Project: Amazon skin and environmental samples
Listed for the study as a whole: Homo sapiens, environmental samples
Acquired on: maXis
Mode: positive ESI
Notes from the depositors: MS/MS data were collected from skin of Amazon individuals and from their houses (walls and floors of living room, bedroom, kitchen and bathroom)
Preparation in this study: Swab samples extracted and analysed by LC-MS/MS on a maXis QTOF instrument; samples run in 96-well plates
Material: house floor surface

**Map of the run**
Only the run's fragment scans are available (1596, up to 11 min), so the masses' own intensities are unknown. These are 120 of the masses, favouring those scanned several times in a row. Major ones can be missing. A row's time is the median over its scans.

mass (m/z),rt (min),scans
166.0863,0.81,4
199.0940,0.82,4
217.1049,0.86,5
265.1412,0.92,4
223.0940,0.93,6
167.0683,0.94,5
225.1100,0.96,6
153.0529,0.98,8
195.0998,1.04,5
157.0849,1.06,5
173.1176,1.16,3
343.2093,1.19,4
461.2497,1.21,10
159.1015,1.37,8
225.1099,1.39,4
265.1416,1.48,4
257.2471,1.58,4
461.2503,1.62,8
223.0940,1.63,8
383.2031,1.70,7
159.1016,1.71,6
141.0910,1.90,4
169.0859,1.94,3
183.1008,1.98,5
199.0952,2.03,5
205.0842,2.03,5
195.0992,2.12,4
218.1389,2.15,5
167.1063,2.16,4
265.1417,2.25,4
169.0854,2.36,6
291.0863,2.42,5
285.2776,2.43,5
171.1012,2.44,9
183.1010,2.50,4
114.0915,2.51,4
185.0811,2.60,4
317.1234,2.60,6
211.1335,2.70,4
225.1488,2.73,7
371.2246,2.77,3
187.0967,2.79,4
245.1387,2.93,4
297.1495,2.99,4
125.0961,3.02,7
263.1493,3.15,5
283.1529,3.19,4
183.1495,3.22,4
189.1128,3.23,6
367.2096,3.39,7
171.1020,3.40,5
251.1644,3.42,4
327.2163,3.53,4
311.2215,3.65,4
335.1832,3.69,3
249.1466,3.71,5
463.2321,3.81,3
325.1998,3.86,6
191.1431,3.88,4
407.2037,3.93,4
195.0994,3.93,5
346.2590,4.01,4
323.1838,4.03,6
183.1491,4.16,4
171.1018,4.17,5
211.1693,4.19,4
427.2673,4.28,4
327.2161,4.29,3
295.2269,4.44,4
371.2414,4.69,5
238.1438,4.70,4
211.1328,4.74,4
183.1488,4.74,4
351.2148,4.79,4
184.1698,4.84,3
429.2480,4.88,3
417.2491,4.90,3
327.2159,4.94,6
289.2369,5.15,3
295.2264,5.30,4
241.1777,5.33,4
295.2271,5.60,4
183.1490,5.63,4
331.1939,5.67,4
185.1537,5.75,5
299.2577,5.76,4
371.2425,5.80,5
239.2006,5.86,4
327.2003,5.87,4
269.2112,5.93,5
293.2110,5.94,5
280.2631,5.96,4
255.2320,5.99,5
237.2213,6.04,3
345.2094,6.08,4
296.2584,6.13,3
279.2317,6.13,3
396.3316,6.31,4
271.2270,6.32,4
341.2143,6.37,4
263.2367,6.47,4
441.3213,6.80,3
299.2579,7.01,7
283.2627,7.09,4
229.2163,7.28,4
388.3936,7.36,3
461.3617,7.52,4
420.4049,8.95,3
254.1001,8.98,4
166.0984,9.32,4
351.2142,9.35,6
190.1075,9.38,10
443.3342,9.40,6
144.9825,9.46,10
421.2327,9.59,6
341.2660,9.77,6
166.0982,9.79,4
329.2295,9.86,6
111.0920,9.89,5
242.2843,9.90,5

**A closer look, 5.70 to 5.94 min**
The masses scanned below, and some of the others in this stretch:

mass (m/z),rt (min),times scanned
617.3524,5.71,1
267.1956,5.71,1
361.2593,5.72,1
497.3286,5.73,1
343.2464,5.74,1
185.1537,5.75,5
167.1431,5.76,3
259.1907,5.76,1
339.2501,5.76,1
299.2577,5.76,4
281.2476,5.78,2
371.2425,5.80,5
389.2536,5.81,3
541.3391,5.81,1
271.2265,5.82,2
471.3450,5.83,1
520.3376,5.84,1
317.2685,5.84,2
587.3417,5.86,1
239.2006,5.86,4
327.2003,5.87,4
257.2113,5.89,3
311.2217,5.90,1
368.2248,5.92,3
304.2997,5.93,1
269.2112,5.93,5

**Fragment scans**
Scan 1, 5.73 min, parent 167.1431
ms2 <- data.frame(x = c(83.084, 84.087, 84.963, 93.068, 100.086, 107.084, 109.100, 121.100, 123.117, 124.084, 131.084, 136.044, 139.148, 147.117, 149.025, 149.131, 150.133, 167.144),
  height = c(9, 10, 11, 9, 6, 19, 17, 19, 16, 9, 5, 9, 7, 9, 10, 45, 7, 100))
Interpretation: Ion formula C11H19O+; adduct and structure open. This scan alone may not settle the call.

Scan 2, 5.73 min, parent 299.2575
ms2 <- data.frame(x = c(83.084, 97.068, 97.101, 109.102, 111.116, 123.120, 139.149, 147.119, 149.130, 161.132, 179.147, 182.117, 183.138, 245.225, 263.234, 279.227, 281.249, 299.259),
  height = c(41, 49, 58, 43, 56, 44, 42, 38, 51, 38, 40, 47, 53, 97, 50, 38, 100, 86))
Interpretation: Ion formula C18H35O3+; adduct and structure open. Some main peaks are unassigned, so the spectrum may be mixed.

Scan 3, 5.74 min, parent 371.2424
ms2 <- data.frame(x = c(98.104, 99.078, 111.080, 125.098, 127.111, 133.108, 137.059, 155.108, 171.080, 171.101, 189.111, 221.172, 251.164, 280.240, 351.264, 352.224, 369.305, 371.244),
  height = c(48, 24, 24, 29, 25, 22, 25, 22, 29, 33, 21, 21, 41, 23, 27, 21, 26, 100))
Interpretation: Best ion formula, uncertain: C20H35O6+. This scan alone may not settle the call.

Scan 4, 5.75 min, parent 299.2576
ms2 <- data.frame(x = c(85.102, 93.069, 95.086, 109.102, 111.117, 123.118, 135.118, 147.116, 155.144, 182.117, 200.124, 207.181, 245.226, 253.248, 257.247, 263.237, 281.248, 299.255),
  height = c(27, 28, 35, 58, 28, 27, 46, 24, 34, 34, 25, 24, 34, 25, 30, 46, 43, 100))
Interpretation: Losses from the precursor: 2 H2O to 263.237, C2H2O to 257.247, 3 H2O to 245.226. By mass alone: 155.144 C10H19O+, 123.118 C9H15+, 111.117 C8H15+, 109.102 C8H13+, 95.086 C7H11+, 93.069 C7H9+, 85.102 C6H13+.

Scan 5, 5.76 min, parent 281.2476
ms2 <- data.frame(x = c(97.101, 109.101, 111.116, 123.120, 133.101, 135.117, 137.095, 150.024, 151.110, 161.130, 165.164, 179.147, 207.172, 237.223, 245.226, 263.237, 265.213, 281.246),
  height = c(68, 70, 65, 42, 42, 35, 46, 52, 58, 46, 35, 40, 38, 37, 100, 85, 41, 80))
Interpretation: Ion formula C18H33O2+; adduct and structure open.

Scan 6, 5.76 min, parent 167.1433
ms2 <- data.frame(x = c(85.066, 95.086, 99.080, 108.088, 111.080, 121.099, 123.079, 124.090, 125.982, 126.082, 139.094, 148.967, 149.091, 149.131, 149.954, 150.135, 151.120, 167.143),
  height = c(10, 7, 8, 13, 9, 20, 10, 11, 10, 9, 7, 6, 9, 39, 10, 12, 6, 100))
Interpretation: Likely formula C11H18O ([M+H]+, ion C11H19O+).

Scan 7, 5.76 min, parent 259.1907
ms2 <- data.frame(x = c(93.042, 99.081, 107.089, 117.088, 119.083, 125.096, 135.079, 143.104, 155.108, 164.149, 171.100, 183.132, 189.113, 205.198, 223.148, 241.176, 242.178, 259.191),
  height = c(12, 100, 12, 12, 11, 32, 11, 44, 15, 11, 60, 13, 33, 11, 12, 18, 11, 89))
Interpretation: Likely formula C14H26O4 ([M+H]+, ion C14H27O4+).

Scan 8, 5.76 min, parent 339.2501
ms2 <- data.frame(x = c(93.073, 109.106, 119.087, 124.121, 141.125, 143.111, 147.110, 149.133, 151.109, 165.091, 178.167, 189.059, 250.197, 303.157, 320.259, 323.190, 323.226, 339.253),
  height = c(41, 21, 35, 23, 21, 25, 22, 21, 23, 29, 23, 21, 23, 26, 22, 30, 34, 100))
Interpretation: Best ion formula, uncertain: C18H36NaO4+. This scan alone may not settle the call. Some main peaks are unassigned, so the spectrum may be mixed.

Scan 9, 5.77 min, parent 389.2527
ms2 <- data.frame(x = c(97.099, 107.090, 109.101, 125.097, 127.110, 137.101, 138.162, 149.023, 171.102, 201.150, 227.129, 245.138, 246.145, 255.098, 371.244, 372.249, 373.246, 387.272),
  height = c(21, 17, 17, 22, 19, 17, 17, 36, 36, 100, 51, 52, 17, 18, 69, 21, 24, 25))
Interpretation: Best ion formula, uncertain: C20H37O7+. This scan alone may not settle the call.

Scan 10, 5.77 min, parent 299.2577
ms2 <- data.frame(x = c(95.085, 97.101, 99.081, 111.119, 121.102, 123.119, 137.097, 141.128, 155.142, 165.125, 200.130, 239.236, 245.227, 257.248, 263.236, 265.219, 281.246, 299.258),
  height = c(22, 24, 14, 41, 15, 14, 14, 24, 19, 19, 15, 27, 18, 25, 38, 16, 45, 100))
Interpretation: Likely formula C18H34O3 ([M+H]+, ion C18H35O3+). (p = 0.85).
Fragment ions:
m/z 299.258 precursor
m/z 281.246 C18H33O2+ (loss of H2O)
m/z 263.236 C18H31O+ (loss of 2 H2O)
m/z 257.248 C16H33O2+ (loss of C2H2O)
m/z 245.227 C18H29+ (loss of 3 H2O)
m/z 239.236 C16H31O+ (loss of C2H4O2)
m/z 141.128 C9H17O+ (loss of C9H18O2)
m/z 121.102 C9H13+
m/z 99.081 C6H11O+
m/z 97.101 C7H13+
m/z 95.085 C7H11+
Structure candidates for C18H34O3 [M+H]+, most likely first:
0.29 FA 18:1+1O, CCCCCCCCC1OC1CCCCCCCC(=O)O
0.71 not listed

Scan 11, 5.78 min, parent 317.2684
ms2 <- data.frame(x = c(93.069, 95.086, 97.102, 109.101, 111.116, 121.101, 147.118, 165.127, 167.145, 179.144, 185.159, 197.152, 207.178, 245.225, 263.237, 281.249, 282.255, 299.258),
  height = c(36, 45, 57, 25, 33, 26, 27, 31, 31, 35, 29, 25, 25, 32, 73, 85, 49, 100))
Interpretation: Likely formula C18H36O4 ([M+H]+, ion C18H37O4+). (p = 1.00).
Fragment ions:
m/z 299.258 C18H35O3+ (loss of H2O)
m/z 281.249 C18H33O2+ (loss of 2 H2O)
m/z 263.237 C18H31O+ (loss of 3 H2O)
m/z 245.225 C18H29+
m/z 165.127 C11H17O+
m/z 121.101 C9H13+
m/z 111.116 C8H15+
m/z 109.101 C8H13+
m/z 97.102 C7H13+
m/z 95.086 C7H11+
m/z 93.069 C7H9+
Structure candidates for C18H36O4 [M+H]+, most likely first:
0.16 9,10-Dihydroxystearic acid, CCCCCCCCC(O)C(O)CCCCCCCC(=O)O
0.07 11,18-dihydroxyoctadecanoic acid, O=C(O)CCCCCCCCCC(O)CCCCCCCO
0.06 9,18-dihydroxyoctadecanoic acid, O=C(O)CCCCCCCC(O)CCCCCCCCCO
0.05 10,18-dihydroxyoctadecanoic acid, O=C(O)CCCCCCCCC(O)CCCCCCCCO
0.03 9,12-dihydroxy stearic acid, CCCCCCC(O)CCC(O)CCCCCCCC(=O)O
0.63 not listed

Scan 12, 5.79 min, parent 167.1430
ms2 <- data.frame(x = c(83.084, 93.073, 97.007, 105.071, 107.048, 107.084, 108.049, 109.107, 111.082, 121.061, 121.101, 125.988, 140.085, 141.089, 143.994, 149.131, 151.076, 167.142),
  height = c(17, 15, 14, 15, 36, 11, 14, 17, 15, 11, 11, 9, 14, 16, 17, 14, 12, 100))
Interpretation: Ion formula C11H19O+; adduct and structure open.

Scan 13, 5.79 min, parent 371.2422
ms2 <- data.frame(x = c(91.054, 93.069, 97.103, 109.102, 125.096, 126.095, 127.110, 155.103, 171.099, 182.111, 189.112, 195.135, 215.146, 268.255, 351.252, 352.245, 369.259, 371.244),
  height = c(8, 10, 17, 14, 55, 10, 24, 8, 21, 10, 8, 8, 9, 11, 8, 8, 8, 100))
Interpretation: Best ion formula, uncertain: C20H35O6+.

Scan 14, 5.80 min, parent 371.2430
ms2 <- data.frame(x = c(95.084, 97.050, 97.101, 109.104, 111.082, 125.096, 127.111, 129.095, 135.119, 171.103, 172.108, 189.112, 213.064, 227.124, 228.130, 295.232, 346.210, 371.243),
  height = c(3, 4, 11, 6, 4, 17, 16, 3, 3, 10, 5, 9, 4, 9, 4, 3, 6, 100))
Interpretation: Best ion formula, uncertain: C20H35O6+.

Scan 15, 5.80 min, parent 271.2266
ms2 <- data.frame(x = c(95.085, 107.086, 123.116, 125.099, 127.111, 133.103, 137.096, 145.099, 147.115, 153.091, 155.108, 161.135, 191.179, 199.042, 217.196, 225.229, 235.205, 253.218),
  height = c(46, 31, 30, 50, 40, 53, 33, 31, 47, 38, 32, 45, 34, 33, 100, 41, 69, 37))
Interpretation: Ion formula C16H31O3+; adduct and structure open. Some main peaks are unassigned, so the spectrum may be mixed.

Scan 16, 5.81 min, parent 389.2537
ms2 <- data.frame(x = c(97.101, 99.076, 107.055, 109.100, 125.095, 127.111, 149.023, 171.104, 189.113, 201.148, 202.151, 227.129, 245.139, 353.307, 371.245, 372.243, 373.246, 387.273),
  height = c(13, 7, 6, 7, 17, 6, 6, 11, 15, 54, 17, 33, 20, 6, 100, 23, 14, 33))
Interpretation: Best ion formula, uncertain: C20H37O7+. This scan alone may not settle the call.

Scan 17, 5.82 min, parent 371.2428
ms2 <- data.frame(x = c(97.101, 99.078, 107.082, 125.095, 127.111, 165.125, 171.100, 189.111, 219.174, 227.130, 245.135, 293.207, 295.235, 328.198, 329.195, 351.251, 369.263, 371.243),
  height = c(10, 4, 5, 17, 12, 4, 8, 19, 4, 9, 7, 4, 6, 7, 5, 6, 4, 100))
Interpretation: Best ion formula, uncertain: C20H35O6+. This scan alone may not settle the call.

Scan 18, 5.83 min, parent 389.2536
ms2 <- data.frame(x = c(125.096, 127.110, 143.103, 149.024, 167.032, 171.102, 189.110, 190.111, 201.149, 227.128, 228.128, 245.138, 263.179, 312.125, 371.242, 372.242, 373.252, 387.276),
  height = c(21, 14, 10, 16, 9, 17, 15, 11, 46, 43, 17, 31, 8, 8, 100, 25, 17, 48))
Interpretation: Best ion formula, uncertain: C20H37O7+. This scan alone may not settle the call. (p = 0.76).
Fragment ions:
m/z 371.242 C20H35O6+ (loss of H2O)
m/z 245.138 C12H21O5+ (loss of C8H16O2)
m/z 227.128 C12H19O4+ (loss of C8H18O3)
m/z 201.149 C11H21O3+ (loss of C9H16O4)
m/z 171.102 C9H15O3+
m/z 149.024 C8H5O3+
m/z 125.096 C8H13O+
Structure candidates for C20H36O7 [M+H]+, most likely first:
0.21 Scleroketide B, CCCCCCCC(=O)OC1C(C)OC(C)(C(O)C(C)C(=O)O)C(O)C1C
0.07 CCCCOC(=O)C(C)CC(C)(CC)C(=O)OCC(O)COC(=O)CCC
0.03 CCCCC(O)C=CCOC1C(C)OC(=O)C(C)C(O)C(C)(O)C(O)C1C
0.69 not listed

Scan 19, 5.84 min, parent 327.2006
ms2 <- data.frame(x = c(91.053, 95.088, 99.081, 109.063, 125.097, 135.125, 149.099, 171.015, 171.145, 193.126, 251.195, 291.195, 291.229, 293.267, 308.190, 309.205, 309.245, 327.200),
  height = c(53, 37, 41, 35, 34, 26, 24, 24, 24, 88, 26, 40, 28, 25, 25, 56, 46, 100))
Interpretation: Best ion formula, uncertain: C18H31O3S+. This scan alone may not settle the call.

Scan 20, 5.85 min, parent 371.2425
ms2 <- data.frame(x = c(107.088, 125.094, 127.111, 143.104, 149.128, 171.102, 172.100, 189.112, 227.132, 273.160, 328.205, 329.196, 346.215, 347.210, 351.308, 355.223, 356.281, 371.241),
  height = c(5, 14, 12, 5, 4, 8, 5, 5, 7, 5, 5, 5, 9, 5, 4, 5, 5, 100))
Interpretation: Best ion formula, uncertain: C20H35O6+. This scan alone may not settle the call.

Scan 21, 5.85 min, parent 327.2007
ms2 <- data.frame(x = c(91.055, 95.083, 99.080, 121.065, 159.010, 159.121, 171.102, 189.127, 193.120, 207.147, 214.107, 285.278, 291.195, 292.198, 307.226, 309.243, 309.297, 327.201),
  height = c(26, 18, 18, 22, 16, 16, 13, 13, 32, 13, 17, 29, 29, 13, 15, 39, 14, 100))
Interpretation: Best ion formula, uncertain: C18H31O3S+. This scan alone may not settle the call. Some main peaks are unassigned, so the spectrum may be mixed.

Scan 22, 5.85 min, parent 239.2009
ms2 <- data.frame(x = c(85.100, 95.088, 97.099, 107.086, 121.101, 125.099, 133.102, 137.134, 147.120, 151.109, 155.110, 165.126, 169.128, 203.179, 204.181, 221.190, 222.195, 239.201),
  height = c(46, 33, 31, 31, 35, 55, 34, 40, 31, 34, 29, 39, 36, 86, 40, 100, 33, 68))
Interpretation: Ion formula C15H27O2+; adduct and structure open. Some main peaks are unassigned, so the spectrum may be mixed.

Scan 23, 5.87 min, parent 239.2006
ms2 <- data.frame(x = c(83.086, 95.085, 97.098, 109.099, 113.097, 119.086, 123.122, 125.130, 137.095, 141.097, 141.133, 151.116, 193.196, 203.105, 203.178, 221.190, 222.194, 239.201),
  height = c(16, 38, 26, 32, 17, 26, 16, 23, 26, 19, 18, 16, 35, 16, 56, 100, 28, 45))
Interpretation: Ion formula C15H27O2+; adduct and structure open.

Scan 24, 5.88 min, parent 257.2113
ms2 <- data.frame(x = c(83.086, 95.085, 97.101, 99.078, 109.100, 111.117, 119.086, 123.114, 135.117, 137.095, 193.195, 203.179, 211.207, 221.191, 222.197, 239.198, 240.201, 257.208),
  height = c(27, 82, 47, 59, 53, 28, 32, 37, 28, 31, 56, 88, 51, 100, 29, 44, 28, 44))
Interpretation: Losses from the precursor: 2 H2O to 221.191, 3 H2O to 203.179, CH2O2 + H2O to 193.195. By mass alone: 111.117 C8H15+, 97.101 C7H13+, 95.085 C7H11+, 83.086 C6H11+.

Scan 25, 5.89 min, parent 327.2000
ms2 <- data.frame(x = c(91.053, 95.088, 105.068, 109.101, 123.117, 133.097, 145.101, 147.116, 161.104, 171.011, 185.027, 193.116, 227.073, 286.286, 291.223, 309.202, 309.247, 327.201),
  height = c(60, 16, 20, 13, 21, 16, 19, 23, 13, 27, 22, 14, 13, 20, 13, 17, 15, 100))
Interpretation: Best ion formula, uncertain: C18H31O3S+.

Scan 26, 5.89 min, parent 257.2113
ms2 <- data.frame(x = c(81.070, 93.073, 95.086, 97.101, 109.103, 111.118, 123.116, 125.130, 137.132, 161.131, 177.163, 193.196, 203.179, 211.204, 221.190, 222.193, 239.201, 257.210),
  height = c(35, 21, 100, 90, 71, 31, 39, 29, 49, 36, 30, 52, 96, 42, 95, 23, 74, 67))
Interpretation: Ion formula C15H29O3+; adduct and structure open. (p = 0.99).
Fragment ions:
m/z 257.210 precursor
m/z 239.201 C15H27O2+ (loss of H2O)
m/z 221.190 C15H25O+ (loss of 2 H2O)
m/z 203.179 C15H23+ (loss of 3 H2O)
m/z 193.196 C14H25+ (loss of CH2O2 + H2O)
m/z 177.163 C13H21+
m/z 137.132 C10H17+ (loss of C5H12O3)
m/z 111.118 C8H15+ (loss of C7H14O3)
m/z 97.101 C7H13+ (loss of C8H16O3)
m/z 95.086 C7H11+ (loss of C8H18O3)
m/z 81.070 C6H9+ (loss of C9H20O3)

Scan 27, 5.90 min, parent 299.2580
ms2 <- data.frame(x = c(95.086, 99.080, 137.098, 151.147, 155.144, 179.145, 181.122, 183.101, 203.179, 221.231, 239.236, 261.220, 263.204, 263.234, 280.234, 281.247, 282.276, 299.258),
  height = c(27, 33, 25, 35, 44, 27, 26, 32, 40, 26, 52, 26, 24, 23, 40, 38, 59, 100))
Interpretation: Ion formula C18H35O3+; adduct and structure open.

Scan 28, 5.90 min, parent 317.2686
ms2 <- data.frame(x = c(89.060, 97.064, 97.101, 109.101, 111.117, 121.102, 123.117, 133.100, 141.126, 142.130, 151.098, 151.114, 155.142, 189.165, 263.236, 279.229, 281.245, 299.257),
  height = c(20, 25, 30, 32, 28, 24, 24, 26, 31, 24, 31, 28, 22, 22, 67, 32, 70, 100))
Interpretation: Ion formula C18H37O4+; adduct and structure open.

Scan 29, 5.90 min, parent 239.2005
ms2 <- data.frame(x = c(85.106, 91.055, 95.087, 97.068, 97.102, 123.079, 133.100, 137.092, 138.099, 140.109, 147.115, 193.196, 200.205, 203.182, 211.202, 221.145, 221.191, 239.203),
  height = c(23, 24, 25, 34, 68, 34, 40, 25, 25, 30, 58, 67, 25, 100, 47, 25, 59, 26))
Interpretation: Ion formula C15H27O2+; adduct and structure open. This scan alone may not settle the call. Some main peaks are unassigned, so the spectrum may be mixed.

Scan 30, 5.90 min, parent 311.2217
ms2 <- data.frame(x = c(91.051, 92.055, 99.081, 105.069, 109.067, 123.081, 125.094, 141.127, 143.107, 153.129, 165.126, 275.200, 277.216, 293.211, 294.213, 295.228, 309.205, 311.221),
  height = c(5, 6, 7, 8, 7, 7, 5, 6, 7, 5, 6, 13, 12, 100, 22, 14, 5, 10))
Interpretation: Ion formula C18H31O4+; adduct and structure open. (p = 0.99).
Fragment ions:
m/z 311.221 precursor
m/z 293.211 C18H29O3+ (loss of H2O)
m/z 275.200 C18H27O2+ (loss of 2 H2O)
m/z 143.107 C8H15O2+ (loss of C10H16O2)
m/z 141.127 C9H17O+ (loss of C9H14O3)
m/z 123.081 C8H11O+ (loss of C10H20O3)
m/z 105.069 C8H9+
m/z 99.081 C6H11O+

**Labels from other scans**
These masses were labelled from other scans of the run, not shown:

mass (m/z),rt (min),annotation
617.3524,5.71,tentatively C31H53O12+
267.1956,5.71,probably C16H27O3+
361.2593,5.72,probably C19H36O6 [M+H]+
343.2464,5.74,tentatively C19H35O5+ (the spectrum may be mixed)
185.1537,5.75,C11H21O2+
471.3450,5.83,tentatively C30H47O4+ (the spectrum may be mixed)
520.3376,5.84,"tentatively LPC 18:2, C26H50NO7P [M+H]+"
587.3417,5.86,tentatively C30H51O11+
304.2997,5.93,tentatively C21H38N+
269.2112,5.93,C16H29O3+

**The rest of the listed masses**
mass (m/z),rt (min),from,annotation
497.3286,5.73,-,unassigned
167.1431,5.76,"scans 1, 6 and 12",probably C11H18O [M+H]+
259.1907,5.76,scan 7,probably C14H26O4 [M+H]+
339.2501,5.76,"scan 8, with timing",probably [M+Na]+ of the molecule that gives 317.2685 (C18H36O4)
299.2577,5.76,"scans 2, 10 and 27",probably C18H34O3 [M+H]+
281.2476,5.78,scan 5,probably C18H33O2+
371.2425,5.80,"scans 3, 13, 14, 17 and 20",tentatively C20H35O6+
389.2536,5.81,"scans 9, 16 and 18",tentatively C20H37O7+
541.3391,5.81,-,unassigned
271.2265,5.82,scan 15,probably C16H31O3+ (the spectrum may be mixed)
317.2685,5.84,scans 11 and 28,probably C18H36O4 [M+H]+
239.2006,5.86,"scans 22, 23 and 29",probably C15H27O2+ (the spectrum may be mixed)
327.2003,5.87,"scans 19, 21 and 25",tentatively C18H31O3S+
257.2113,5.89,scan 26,C15H29O3+
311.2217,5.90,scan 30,C18H31O4+
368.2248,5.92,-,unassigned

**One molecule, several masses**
- At 5.84 min, 2 masses probably come from one molecule, C18H36O4: 317.2685 [M+H]+ and 339.2501 [M+Na]+.